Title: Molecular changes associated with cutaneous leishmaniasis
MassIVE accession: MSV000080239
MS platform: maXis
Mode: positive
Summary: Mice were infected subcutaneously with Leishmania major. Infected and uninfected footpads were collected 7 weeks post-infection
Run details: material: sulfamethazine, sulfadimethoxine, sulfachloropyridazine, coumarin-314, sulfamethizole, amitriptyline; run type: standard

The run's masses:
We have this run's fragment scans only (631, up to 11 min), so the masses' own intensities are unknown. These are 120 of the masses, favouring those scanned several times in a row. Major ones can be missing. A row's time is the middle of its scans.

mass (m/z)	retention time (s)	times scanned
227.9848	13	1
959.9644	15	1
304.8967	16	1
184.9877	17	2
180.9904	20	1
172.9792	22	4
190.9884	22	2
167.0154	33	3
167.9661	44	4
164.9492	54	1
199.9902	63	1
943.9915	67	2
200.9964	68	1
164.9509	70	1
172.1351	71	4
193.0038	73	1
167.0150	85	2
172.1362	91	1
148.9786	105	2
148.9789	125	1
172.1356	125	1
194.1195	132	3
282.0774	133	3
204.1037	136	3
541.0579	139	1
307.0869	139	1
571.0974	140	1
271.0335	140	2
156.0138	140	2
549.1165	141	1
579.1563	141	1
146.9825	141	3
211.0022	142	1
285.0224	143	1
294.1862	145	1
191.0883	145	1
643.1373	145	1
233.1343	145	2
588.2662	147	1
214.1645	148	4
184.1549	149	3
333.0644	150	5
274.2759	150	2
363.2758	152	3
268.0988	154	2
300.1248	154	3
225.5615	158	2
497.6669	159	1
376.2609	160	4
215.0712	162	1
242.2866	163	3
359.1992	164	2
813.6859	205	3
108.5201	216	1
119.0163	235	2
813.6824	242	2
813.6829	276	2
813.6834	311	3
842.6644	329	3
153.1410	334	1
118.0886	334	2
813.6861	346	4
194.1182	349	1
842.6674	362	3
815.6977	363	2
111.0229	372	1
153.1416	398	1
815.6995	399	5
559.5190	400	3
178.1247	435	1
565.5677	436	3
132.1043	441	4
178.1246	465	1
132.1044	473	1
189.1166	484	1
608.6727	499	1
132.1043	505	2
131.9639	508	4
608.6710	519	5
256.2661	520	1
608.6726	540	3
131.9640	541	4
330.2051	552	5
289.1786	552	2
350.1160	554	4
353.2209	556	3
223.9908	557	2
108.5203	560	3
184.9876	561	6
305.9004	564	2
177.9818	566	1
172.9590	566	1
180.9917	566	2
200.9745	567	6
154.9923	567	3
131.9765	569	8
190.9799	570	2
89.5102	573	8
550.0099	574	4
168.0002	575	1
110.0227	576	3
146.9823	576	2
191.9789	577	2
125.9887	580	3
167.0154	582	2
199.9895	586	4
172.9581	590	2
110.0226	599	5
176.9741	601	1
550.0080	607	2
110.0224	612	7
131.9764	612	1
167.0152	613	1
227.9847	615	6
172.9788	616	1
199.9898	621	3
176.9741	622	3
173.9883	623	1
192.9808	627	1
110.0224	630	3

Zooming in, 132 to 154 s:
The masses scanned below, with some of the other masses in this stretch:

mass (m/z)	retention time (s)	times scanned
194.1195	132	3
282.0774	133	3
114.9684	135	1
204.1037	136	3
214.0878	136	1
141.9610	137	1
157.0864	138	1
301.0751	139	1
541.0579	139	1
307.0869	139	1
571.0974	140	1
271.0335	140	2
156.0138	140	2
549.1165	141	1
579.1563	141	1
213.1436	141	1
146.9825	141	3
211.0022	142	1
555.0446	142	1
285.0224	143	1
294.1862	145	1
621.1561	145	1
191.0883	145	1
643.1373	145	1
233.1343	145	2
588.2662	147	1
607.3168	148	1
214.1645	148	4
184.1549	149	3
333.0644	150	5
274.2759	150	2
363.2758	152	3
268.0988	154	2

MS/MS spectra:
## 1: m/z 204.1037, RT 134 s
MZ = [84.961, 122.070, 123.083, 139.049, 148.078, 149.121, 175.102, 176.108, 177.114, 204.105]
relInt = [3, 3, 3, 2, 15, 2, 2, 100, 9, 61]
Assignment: Precursor loses CO to 176.108. Candidate ion formulas, none certain: C12H14NO2+ 0.58.

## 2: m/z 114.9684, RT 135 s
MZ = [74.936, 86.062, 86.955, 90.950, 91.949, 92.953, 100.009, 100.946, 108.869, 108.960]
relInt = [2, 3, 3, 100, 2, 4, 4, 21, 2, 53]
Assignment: Likely inorganic or metal-containing ion. (p = 0.80)

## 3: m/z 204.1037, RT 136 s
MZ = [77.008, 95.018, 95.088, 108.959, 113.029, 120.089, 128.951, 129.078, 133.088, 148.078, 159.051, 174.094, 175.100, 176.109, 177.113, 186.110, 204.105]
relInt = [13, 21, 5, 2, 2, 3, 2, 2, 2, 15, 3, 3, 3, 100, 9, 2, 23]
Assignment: Best ion formula, uncertain: C12H14NO2+. (p = 0.50).
Fragment ions: 176.109: C11H14NO+ loss of CO
Candidates for C12H13NO2 [M+H]+, with the chance of each: 0.30 1-ethyl-5-hydroxy-2-methylindole-3-carbaldehyde, CCn1c(C)c(C=O)c2cc(O)ccc21; 0.70 something else

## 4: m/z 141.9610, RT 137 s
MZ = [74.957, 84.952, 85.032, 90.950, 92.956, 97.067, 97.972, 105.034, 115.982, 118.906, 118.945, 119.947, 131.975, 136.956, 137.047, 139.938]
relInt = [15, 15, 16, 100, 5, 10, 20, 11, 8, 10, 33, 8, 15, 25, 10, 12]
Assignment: Likely inorganic or metal-containing ion. This scan alone may not settle the call. (p = 0.78)

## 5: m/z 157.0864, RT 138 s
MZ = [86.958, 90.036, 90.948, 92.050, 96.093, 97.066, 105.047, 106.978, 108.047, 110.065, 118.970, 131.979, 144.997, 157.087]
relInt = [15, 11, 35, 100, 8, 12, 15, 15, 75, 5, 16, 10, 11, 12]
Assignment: Best ion formula, uncertain: C8H13O3+. This scan alone may not settle the call. Much of the strong signal is not assigned to this ion.

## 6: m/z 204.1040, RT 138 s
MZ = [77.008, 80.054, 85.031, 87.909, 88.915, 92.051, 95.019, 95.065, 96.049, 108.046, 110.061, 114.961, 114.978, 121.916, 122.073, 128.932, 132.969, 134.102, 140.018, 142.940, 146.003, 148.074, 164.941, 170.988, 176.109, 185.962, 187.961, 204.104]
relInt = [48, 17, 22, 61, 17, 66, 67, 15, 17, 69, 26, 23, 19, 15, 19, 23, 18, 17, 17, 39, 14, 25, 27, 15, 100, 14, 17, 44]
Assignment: Precursor loses CO to 176.109.

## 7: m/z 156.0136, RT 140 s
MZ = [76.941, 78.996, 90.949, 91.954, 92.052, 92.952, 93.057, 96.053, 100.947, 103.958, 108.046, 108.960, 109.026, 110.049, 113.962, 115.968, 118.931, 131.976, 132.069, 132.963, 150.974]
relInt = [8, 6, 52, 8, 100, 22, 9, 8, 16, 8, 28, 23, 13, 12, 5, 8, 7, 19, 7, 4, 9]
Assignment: Best ion formula, uncertain: C3H10NO2S2+. Possibly formed in the source. Much of the strong signal is not assigned to this ion.

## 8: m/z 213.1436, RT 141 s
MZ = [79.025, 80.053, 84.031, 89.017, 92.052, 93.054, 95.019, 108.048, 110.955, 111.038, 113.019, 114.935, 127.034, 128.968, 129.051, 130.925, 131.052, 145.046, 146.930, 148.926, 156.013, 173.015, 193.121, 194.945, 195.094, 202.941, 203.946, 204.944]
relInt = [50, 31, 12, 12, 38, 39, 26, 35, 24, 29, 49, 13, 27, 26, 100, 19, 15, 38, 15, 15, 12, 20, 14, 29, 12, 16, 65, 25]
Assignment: Not annotated.

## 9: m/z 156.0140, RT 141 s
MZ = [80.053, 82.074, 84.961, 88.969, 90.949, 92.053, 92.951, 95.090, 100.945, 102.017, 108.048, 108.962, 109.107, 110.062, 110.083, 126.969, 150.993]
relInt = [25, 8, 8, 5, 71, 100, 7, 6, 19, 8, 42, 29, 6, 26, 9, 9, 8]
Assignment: Best ion formula, uncertain: C3H10NO2S2+. Possibly formed in the source. Much of the strong signal is not assigned to this ion.

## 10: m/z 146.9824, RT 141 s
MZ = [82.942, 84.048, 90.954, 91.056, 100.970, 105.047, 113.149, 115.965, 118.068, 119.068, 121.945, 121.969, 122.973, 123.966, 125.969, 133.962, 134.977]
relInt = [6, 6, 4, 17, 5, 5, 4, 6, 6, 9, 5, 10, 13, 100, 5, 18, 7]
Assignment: Likely inorganic or metal-containing ion. This scan alone may not settle the call. (p = 0.51)

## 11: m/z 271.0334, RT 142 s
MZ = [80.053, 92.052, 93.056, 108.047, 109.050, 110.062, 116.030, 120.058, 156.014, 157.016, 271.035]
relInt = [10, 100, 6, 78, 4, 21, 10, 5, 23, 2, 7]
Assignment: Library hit: sulfamethizole; C9H10N4O2S2; [M+H]+; Cc1nnc(NS(=O)(=O)c2ccc(N)cc2)s1. Compound class: Benzenoids / Benzene and substituted derivatives.
Fragment ions: 271.035: C9H11N4O2S2+ (precursor); 110.062: C6H8NO+ loss of C3H3N3OS2

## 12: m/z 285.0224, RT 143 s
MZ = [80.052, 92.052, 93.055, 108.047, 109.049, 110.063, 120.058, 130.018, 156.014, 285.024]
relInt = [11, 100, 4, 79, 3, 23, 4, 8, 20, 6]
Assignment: Neutral formula C10H9ClN4O2S ([M+H]+); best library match Sulfachloropyridazine, SMILES c1cc(NS(=O)(=O)c2ccc(N)cc2)nnc1Cl. No standard was run, so an isomer is possible. Class: Benzenoids / Benzene and substituted derivatives.

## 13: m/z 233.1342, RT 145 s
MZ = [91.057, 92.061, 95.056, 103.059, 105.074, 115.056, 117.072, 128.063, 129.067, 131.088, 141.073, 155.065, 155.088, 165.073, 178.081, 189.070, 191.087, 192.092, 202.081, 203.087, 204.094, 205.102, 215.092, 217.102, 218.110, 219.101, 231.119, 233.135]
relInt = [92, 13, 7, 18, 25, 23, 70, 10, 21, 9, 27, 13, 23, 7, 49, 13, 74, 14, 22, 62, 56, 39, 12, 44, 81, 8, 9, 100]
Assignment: Composition C18H17+; not identified further. (p = 1.00).
Fragment ions: 233.135: C18H17+ (precursor); 217.102: C17H13+ loss of CH4; 205.102: C16H13+ loss of C2H4; 203.087: C16H11+ loss of C2H6; 191.087: C15H11+ loss of C3H6; 189.070: C15H9+ loss of C3H8; 131.088: C10H11+ loss of C8H6; 115.056: C9H7+ loss of C9H10

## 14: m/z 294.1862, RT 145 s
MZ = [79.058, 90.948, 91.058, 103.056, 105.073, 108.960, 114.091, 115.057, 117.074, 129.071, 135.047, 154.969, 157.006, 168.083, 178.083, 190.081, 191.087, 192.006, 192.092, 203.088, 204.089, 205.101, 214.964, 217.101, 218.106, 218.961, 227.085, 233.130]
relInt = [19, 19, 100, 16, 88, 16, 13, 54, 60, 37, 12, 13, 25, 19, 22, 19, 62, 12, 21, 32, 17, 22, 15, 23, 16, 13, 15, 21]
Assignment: Composition C20H24NO+; not identified further. Much of the strong signal is not assigned to this ion.

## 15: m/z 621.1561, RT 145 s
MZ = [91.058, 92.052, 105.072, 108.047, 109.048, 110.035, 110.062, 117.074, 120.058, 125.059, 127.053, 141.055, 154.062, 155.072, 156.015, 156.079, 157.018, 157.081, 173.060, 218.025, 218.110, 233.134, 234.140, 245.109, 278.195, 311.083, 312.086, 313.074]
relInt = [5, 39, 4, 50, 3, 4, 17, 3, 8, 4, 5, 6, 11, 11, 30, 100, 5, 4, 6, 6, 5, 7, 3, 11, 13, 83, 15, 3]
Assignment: Composition C24H29N8O8S2+; not identified further. (p = 0.99). Likely class: Benzene and substituted derivatives.
Fragment ions: 154.062: C6H8N3O2+; 141.055: C7H9O3+; 127.053: C10H7+; 120.058: C3H10N3S+; 108.047: C3H10NOS+; 105.072: C5H13S+; 92.052: C3H10NS+; 91.058: C4H11S+

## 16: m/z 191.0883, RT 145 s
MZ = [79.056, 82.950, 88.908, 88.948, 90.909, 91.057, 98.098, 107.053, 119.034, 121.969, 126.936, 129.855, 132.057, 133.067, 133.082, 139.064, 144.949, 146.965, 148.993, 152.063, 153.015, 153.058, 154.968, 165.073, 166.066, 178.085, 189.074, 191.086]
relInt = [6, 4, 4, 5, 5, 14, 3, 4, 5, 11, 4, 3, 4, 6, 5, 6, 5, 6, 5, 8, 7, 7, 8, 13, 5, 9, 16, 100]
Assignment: Not annotated.

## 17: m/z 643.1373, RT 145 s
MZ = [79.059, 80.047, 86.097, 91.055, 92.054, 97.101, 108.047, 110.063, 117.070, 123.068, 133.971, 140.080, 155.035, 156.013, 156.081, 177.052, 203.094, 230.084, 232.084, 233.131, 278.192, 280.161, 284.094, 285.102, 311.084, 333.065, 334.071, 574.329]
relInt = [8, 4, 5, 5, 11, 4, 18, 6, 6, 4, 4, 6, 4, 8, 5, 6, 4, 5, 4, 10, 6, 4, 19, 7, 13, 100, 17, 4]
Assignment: Composition C24H28N8NaO8S2+; not identified further. This ion alone may not settle the call. (p = 0.95).
Fragment ions: 117.070: C9H9+; 108.047: C3H10NOS+; 92.054: C3H10NS+; 91.055: C7H7+; 86.097: C5H12N+

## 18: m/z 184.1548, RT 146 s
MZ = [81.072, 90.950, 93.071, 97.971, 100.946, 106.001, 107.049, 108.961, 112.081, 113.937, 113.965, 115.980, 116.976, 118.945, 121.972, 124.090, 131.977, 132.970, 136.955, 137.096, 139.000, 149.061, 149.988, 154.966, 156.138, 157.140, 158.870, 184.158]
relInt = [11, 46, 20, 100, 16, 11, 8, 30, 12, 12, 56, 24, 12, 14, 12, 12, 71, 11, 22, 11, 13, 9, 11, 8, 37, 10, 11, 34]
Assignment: Likely inorganic or metal-containing ion. (p = 0.80)

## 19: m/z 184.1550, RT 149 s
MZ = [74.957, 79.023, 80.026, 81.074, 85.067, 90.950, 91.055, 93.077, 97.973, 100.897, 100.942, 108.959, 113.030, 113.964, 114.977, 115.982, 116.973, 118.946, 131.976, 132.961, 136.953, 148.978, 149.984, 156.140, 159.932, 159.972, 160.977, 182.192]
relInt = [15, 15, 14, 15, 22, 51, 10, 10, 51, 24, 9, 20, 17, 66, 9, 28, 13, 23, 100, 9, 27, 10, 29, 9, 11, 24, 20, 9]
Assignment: Likely inorganic or metal-containing ion. (p = 0.80)

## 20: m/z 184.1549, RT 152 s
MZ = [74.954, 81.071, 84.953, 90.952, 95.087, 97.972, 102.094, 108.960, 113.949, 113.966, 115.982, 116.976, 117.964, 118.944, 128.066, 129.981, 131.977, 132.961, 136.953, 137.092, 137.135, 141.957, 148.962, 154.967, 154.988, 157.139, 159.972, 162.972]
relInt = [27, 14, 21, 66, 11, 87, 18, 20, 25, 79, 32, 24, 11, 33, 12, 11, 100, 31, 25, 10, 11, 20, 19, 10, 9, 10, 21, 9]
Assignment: Likely inorganic or metal-containing ion. (p = 0.80)

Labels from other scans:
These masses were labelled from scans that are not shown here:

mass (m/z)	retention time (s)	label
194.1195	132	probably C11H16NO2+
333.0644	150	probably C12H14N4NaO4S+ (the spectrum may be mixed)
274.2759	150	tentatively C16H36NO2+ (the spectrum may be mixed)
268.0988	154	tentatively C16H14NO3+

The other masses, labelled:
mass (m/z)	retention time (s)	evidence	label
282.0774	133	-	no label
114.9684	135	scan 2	probably an inorganic or metal-containing ion
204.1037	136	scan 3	tentatively C12H14NO2+
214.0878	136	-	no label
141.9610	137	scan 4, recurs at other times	probably an inorganic or metal-containing ion (perhaps background, or a peak's tail)
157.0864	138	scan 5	tentatively C8H13O3+ (the spectrum may be mixed)
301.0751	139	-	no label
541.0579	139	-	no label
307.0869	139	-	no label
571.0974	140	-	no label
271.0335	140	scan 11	putatively sulfamethizole, C9H10N4O2S2 [M+H]+, often an added standard
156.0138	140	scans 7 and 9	tentatively C3H10NO2S2+ (the spectrum may be mixed)
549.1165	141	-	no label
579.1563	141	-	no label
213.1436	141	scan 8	no label
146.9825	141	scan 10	probably an inorganic or metal-containing ion
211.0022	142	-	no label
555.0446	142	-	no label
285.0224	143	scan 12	putatively Sulfachloropyridazine, C10H9ClN4O2S [M+H]+, often an added standard
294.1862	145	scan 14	probably C20H24NO+ (the spectrum may be mixed)
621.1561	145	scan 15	C24H29N8O8S2+
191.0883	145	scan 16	no label
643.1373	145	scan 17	probably C24H28N8NaO8S2+
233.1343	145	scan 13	C18H17+
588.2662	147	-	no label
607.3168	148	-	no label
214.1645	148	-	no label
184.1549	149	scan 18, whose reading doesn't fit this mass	no label
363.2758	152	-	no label